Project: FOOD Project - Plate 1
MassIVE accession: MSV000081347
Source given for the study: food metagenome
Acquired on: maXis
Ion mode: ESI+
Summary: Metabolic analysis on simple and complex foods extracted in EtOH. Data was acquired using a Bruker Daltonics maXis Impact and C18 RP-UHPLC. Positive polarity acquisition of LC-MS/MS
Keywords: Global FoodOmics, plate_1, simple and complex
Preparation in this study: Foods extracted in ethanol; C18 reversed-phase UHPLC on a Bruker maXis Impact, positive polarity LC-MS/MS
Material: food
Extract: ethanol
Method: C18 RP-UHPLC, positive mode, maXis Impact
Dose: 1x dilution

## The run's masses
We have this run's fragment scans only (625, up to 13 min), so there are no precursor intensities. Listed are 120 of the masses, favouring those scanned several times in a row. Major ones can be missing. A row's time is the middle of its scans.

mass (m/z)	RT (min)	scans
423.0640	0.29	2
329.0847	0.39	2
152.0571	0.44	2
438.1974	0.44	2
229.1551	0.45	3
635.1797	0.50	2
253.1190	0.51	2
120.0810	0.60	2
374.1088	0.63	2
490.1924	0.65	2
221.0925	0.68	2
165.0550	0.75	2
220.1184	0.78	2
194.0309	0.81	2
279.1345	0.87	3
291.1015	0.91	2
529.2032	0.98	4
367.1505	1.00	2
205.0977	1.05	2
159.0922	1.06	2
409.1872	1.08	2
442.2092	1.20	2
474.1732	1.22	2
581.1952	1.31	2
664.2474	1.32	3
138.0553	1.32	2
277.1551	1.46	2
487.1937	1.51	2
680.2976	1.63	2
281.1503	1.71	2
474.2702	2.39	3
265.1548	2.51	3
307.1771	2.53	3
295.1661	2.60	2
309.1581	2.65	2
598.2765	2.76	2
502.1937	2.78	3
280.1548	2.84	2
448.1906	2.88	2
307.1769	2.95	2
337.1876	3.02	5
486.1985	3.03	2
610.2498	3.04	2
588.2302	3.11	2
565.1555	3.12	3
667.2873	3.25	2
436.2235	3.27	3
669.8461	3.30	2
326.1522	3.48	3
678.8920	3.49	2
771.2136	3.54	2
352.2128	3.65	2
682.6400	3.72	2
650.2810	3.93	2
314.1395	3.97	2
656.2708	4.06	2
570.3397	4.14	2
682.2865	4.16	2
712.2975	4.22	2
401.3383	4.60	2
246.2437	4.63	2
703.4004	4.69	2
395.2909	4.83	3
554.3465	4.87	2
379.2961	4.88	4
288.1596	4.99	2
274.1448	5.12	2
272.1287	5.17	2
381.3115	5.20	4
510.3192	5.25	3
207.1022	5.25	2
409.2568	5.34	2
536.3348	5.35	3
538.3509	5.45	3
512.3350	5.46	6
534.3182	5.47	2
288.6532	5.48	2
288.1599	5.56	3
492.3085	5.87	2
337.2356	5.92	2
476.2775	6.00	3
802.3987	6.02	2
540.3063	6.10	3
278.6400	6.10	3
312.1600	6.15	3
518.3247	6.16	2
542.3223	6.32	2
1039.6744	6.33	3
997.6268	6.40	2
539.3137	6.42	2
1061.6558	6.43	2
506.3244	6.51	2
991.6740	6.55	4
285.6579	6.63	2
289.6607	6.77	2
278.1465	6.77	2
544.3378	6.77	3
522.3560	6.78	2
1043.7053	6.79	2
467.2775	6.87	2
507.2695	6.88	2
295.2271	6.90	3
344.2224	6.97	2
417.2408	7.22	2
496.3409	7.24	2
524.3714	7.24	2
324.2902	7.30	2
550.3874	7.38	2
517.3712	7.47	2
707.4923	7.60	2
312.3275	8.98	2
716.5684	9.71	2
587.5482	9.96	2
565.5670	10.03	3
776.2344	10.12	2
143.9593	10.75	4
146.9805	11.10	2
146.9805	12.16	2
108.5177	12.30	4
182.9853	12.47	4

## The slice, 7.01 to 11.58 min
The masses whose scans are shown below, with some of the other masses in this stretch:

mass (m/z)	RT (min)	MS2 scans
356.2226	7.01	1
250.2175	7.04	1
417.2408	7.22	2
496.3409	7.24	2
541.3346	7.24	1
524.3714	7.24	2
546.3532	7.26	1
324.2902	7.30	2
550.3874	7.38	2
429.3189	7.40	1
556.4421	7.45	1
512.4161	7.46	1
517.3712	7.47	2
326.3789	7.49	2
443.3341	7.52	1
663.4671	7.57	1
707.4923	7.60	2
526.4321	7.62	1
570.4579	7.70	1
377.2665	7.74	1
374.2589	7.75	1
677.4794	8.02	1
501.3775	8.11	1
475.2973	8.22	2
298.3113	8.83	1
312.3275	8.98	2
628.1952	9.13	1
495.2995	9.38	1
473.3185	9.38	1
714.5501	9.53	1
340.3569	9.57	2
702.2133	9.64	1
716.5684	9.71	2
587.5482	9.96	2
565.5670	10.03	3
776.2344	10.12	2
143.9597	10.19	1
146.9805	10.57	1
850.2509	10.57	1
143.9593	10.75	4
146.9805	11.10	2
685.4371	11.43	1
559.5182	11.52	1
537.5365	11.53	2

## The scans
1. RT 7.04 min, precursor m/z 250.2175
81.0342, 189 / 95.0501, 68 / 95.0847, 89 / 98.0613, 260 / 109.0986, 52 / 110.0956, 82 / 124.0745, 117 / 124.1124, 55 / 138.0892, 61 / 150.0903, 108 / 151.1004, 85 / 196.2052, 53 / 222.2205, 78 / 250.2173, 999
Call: Ion formula probably C16H28NO+. This scan alone may not settle the call.

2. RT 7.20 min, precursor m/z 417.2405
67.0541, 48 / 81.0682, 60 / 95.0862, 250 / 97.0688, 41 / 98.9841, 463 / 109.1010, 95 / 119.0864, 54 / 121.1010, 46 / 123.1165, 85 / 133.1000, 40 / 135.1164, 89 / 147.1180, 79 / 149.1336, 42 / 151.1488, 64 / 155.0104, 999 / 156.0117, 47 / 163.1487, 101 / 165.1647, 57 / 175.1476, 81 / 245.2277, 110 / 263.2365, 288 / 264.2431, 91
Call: Ion formula probably C21H38O6P+. Confidence 0.64.
Possible structures for C21H37O6P [M+H]+ (probability):
CPA(18:2(9Z,12Z)/0:0), CCCCCC=CCC=CCCCCCCCC(=O)OCC1COP(=O)(O)O1 (43%)
none of these (57%)
Assigned peaks:
263.2365 C18H31O+
245.2277 C18H29+
175.1476 C13H19+
165.1647 C12H21+
163.1487 C12H19+
155.0104 C3H8O5P+
151.1488 C11H19+
149.1336 C11H17+
147.1180 C11H15+
135.1164 C10H15+
123.1165 C9H15+
121.1010 C9H13+
119.0864 C9H11+
109.1010 C8H13+
98.9841 H4O4P+
95.0862 C7H11+
67.0541 C5H7+

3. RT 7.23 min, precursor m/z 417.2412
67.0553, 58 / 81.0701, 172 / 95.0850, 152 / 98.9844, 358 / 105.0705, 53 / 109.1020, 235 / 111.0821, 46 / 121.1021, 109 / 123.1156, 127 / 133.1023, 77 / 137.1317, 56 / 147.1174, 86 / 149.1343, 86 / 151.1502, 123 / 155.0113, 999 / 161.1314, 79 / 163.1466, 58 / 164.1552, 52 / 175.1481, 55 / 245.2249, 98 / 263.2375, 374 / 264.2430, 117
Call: Ion formula probably C21H38O6P+. Confidence 0.64.
Possible structures for C21H37O6P [M+H]+ (probability):
CPA(18:2(9Z,12Z)/0:0), CCCCCC=CCC=CCCCCCCCC(=O)OCC1COP(=O)(O)O1 (43%)
none of these (57%)
Assigned peaks:
263.2375 C18H31O+
175.1481 C13H19+
155.0113 C3H8O5P+
147.1174 C11H15+
133.1023 C10H13+
121.1021 C9H13+
109.1020 C8H13+
105.0705 C8H9+
98.9844 H4O4P+
95.0850 C7H11+
81.0701 C6H9+
67.0553 C5H7+

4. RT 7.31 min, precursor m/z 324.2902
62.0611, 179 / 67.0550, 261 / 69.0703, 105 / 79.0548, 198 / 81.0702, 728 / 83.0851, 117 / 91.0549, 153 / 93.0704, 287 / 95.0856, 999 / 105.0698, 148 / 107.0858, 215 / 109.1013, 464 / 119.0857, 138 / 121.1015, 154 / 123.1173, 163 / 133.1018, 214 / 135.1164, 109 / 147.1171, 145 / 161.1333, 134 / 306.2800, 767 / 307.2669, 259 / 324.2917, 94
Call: C20H38NO2+; most likely C20H37NO2 as [M+H]+. No structure assigned. Confidence 0.98.
Assigned peaks:
324.2917 C20H38NO2+ precursor
306.2800 C20H36NO+ (H2O lost)
161.1333 C12H17+
147.1171 C11H15+
135.1164 C10H15+
133.1018 C10H13+
123.1173 C9H15+
121.1015 C9H13+
119.0857 C9H11+
109.1013 C8H13+
107.0858 C8H11+
105.0698 C8H9+
95.0856 C7H11+
93.0704 C7H9+
91.0549 C7H7+
83.0851 C6H11+
81.0702 C6H9+
79.0548 C6H7+
69.0703 C5H9+
67.0550 C5H7+
62.0611 C2H8NO+

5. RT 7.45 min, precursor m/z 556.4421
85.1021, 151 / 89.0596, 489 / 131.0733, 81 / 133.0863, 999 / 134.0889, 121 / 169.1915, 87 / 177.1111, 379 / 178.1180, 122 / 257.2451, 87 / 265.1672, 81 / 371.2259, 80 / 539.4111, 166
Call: Ion formula probably C28H62NO9+. The call may need more than this one scan. Confidence 0.77.
Possible structures for C28H58O9 [M+NH4]+ (probability):
Octaethylene glycol monododecyl ether, CCCCCCCCCCCCOCCOCCOCCOCCOCCOCCOCCOCCO (52%)
none of these (48%)
Assigned peaks:
133.0863 C6H13O3+
89.0596 C4H9O2+
85.1021 C6H13+

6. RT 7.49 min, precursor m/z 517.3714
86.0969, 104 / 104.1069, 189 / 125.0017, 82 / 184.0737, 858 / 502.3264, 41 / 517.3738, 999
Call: Fragments with one fitting formula: 104.1069 C5H14NO+, 86.0969 C5H12N+. Commonly read as 104.1069 (choline), though other structures fit.

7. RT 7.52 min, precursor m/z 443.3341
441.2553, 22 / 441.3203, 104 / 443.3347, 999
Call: Ion formula probably C23H48NaO6+. Another ion of the same compound would help confirm this.

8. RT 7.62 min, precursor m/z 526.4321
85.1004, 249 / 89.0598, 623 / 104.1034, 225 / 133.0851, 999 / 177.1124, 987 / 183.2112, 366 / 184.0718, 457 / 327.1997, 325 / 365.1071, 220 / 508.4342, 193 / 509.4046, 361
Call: Precursor loses NH3 to 509.4046. Fragments with one fitting formula: 89.0598 C4H9O2+. Commonly read as 89.0598 (polyethylene glycol unit), though other structures fit.

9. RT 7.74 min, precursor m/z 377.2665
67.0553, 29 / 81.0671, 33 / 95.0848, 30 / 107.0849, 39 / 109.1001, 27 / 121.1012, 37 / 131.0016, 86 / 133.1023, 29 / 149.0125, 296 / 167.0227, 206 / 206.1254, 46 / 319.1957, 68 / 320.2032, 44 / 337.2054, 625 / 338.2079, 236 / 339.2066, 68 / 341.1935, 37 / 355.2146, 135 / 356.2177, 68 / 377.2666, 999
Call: Ion formula C21H38NaO4+; adduct and structure open. Another ion of the same compound would help confirm this. Some main peaks are unassigned, so the spectrum may be mixed.

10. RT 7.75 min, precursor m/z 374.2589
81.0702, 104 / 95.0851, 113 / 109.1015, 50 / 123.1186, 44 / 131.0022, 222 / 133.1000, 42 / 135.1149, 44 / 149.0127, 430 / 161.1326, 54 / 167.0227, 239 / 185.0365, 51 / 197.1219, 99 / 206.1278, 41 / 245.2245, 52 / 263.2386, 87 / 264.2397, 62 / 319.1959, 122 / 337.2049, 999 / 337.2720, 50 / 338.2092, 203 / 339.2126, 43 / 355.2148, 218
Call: Fragments with one fitting formula: 161.1326 C12H17+, 95.0851 C7H11+, 81.0702 C6H9+.

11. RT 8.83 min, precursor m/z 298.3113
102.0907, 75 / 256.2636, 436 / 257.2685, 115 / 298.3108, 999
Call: C19H40NO+; most likely C19H39NO as [M+H]+. No structure assigned. Confidence 0.99. Class: Fatty Acyls.
Possible structures for C19H39NO [M+H]+ (probability):
Hexadecanoic acid propylamide, CCCCCCCCCCCCCCCC(=O)NCCC (15%)
Palmitoylisopropylamide, CCCCCCCCCCCCCCCC(=O)NC(C)C (9%)
none of these (76%)
Assigned peaks:
298.3108 C19H40NO+ precursor
256.2636 C16H34NO+ (C3H6 lost)
102.0907 C5H12NO+

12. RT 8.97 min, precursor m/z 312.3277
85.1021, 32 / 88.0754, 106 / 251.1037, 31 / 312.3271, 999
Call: C20H42NO+; most likely C20H41NO as [M+H]+. No structure assigned. This scan alone may not settle the call. Confidence 0.78.
Possible structures for C20H41NO [M+H]+ (probability):
4-hexadecylmorpholine, CCCCCCCCCCCCCCCCN1CCOCC1 (13%)
none of these (87%)
Assigned peaks:
312.3271 C20H42NO+ precursor
88.0754 C4H10NO+
85.1021 C6H13+

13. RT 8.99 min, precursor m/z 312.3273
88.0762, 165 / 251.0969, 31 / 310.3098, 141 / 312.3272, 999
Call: Ion formula probably C20H42NO+.

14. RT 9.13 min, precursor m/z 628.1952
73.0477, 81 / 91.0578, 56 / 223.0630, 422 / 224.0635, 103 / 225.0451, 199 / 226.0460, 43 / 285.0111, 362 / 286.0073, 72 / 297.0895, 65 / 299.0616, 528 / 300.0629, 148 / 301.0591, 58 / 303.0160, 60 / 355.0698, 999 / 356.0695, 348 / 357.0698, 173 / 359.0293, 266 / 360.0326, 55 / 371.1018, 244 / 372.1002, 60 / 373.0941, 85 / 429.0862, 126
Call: Likely siloxane background ion. Confidence 0.95.

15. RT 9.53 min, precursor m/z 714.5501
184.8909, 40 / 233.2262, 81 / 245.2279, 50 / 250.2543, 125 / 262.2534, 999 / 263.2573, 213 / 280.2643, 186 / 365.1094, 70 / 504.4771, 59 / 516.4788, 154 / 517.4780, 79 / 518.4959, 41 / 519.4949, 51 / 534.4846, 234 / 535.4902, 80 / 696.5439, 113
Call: A weak lead: HexCer 34:2;O3, C40H75NO9, [M+H]+. Confidence 0.53.
Assigned peaks:
696.5439 C40H74NO8+ (H2O lost)
519.4949 C38H63+
518.4959 C34H64NO2+
517.4780 C38H61+
516.4788 C34H62NO2+
504.4771 C33H62NO2+
280.2643 C18H34NO+
262.2534 C18H32N+
250.2543 C17H32N+
245.2279 C18H29+
233.2262 C17H29+

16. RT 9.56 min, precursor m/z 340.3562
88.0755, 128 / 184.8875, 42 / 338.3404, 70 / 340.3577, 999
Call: Ion formula probably C22H46NO+. This scan alone may not settle the call. Confidence 0.82.
Possible structures for C22H45NO [M+H]+ (probability):
Docosanamide, CCCCCCCCCCCCCCCCCCCCCC(N)=O (17%)
none of these (83%)
Assigned peaks:
340.3577 C22H46NO+ precursor
88.0755 C4H10NO+

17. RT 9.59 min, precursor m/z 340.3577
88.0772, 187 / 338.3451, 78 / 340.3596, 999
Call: Ion formula C22H46NO+; adduct and structure open. This scan alone may not settle the call.

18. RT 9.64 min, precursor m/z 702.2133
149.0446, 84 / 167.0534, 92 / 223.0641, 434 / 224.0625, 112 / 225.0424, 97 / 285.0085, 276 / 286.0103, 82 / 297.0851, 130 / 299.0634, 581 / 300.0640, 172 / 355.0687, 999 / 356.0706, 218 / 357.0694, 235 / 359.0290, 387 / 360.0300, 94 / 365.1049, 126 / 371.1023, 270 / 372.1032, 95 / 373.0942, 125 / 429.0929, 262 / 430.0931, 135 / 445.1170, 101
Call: Likely siloxane background ion. Confidence 0.95.

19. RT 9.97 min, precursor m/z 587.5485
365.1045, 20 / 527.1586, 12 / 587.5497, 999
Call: Ion formula C36H72N2NaO2+; adduct and structure open. Another ion of the same compound would help confirm this.

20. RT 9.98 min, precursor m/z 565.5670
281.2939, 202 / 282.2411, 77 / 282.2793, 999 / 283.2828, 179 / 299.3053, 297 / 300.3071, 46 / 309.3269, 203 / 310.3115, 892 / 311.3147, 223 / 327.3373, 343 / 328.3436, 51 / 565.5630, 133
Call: [M+H]+ of C36H72N2O2; probably N-[2-(hexadecanoylamino)ethyl]octadecanamide, CCCCCCCCCCCCCCCCCC(=O)NCCNC(=O)CCCCCCCCCCCCCCC or a near isomer. Confidence 0.73. Class: Fatty Acyls.
Assigned peaks:
565.5630 C36H73N2O2+ precursor
327.3373 C20H43N2O+
310.3115 C20H40NO+
309.3269 C20H41N2+
299.3053 C18H39N2O+
282.2793 C18H36NO+

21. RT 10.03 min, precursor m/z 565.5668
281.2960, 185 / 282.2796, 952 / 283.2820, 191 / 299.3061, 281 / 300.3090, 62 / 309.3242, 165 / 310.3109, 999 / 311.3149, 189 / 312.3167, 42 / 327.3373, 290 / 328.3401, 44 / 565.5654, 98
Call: [M+H]+ of C36H72N2O2; probably N-[2-(hexadecanoylamino)ethyl]octadecanamide, CCCCCCCCCCCCCCCCCC(=O)NCCNC(=O)CCCCCCCCCCCCCCC or a near isomer. Confidence 0.73. Class: Fatty Acyls.
Assigned peaks:
565.5654 C36H73N2O2+ precursor
327.3373 C20H43N2O+
310.3109 C20H40NO+
299.3061 C18H39N2O+
282.2796 C18H36NO+
281.2960 C18H37N2+

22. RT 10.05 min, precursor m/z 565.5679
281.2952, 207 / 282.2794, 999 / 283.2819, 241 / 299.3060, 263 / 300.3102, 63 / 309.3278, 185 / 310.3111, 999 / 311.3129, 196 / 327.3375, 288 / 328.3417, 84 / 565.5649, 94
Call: [M+H]+ of C36H72N2O2; probably N-[2-(hexadecanoylamino)ethyl]octadecanamide, CCCCCCCCCCCCCCCCCC(=O)NCCNC(=O)CCCCCCCCCCCCCCC or a near isomer. Confidence 0.73. Class: Fatty Acyls.
Assigned peaks:
565.5649 C36H73N2O2+ precursor
327.3375 C20H43N2O+
310.3111 C20H40NO+
309.3278 C20H41N2+
299.3060 C18H39N2O+
282.2794 C18H36NO+
281.2952 C18H37N2+

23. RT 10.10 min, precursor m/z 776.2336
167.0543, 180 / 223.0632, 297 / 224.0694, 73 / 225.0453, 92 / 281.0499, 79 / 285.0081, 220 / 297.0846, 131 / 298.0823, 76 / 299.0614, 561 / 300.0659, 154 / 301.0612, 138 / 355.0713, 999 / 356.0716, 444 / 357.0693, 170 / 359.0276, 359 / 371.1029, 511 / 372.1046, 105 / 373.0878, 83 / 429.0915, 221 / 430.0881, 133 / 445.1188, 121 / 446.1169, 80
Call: Likely siloxane background ion. Confidence 0.95.

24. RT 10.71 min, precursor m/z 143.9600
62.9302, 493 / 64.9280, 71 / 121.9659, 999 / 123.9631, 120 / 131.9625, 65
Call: Likely inorganic or metal-containing ion. Confidence 0.80.

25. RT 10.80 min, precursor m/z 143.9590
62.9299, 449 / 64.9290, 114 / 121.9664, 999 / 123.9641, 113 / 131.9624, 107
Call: Likely inorganic or metal-containing ion. Confidence 0.80.

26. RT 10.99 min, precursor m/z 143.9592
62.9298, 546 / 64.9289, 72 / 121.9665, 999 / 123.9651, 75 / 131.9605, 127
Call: Likely inorganic or metal-containing ion. Confidence 0.80.

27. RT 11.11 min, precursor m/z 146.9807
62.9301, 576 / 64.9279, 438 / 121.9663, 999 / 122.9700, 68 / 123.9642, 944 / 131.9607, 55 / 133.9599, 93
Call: Likely inorganic or metal-containing ion. Confidence 0.80.

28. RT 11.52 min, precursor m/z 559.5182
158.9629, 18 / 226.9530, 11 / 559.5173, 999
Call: Ion formula C34H68N2NaO2+; adduct and structure open. Another ion of the same compound would help confirm this.

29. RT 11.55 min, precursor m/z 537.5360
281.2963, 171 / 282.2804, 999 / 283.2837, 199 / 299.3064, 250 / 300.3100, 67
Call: [M+H]+ of C34H68N2O2; a weak lead is N-[2-(hexadecanoylamino)ethyl]hexadecanamide, CCCCCCCCCCCCCCCC(=O)NCCNC(=O)CCCCCCCCCCCCCCC or something close to it. Confidence 0.68. Class: Fatty Acyls.
Assigned peaks:
299.3064 C18H39N2O+
282.2804 C18H36NO+
281.2963 C18H37N2+

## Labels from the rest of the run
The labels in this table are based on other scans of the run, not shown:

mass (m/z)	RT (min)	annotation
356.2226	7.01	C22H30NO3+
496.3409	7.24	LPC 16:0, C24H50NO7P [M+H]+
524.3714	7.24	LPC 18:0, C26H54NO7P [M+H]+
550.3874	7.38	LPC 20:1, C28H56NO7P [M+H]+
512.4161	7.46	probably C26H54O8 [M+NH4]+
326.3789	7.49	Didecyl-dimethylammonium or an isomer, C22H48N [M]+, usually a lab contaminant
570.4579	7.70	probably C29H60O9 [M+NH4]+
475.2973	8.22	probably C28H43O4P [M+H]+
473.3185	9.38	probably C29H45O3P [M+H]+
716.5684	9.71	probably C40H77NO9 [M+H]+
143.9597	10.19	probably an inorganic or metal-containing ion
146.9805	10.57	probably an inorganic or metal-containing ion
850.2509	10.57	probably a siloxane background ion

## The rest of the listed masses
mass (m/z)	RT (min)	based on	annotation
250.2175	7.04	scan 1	tentatively C16H28NO+
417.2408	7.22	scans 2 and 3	tentatively C21H38O6P+
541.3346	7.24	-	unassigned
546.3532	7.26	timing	probably [M+Na]+ of the molecule that gives 524.3714 (LPC 18:0)
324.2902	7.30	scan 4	probably C20H37NO2 [M+H]+
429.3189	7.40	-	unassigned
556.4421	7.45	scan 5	tentatively C28H62NO9+
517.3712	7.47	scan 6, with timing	probably [M+Na]+ of the molecule that gives 512.4161 (C26H54O8)
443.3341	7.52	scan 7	tentatively C23H48NaO6+
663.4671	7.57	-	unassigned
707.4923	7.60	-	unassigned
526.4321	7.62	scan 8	unassigned
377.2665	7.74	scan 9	probably C21H38NaO4+ (the spectrum may be mixed)
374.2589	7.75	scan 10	unassigned
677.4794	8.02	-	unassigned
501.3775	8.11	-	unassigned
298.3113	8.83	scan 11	probably C19H39NO [M+H]+
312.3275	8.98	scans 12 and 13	probably C20H41NO [M+H]+
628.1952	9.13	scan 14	probably a siloxane background ion
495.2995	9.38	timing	probably [M+Na]+ of the molecule that gives 473.3185 (C29H45O3P)
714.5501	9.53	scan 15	tentatively HexCer 34:2;O3, C40H75NO9 [M+H]+
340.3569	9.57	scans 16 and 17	tentatively C22H46NO+
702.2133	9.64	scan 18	probably a siloxane background ion
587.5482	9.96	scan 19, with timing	probably [M+Na]+ of the molecule that gives 565.5670 (likely N-[2-(hexadecanoylamino)ethyl]octadecanamide or an isomer), usually a lab contaminant
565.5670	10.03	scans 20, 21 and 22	likely N-[2-(hexadecanoylamino)ethyl]octadecanamide or an isomer, C36H72N2O2 [M+H]+, usually a lab contaminant
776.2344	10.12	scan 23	probably a siloxane background ion
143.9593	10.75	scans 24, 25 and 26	probably an inorganic or metal-containing ion
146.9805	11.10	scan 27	probably an inorganic or metal-containing ion
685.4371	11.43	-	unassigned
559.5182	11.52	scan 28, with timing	probably [M+Na]+ of the molecule that gives 537.5365 (tentatively N-[2-(hexadecanoylamino)ethyl]hexadecanamide or an isomer), usually a lab contaminant
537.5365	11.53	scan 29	tentatively N-[2-(hexadecanoylamino)ethyl]hexadecanamide or an isomer, C34H68N2O2 [M+H]+, usually a lab contaminant

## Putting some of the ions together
- At 7.24 min, 2 masses probably come from one molecule, LPC 18:0 (C26H54NO7P): 524.3714 [M+H]+ and 546.3532 [M+Na]+.
- At 7.46 min, 2 masses probably come from one molecule, C26H54O8: 512.4161 [M+NH4]+ and 517.3712 [M+Na]+.
- At 9.38 min, 2 masses probably come from one molecule, C29H45O3P: 473.3185 [M+H]+ and 495.2995 [M+Na]+.
- At 10.03 min, 2 masses probably come from one molecule, likely N-[2-(hexadecanoylamino)ethyl]octadecanamide or an isomer (C36H72N2O2), usually a lab contaminant: 565.5670 [M+H]+ and 587.5482 [M+Na]+.
- At 11.53 min, 2 masses probably come from one molecule, tentatively N-[2-(hexadecanoylamino)ethyl]hexadecanamide or an isomer (C34H68N2O2), usually a lab contaminant: 537.5365 [M+H]+ and 559.5182 [M+Na]+.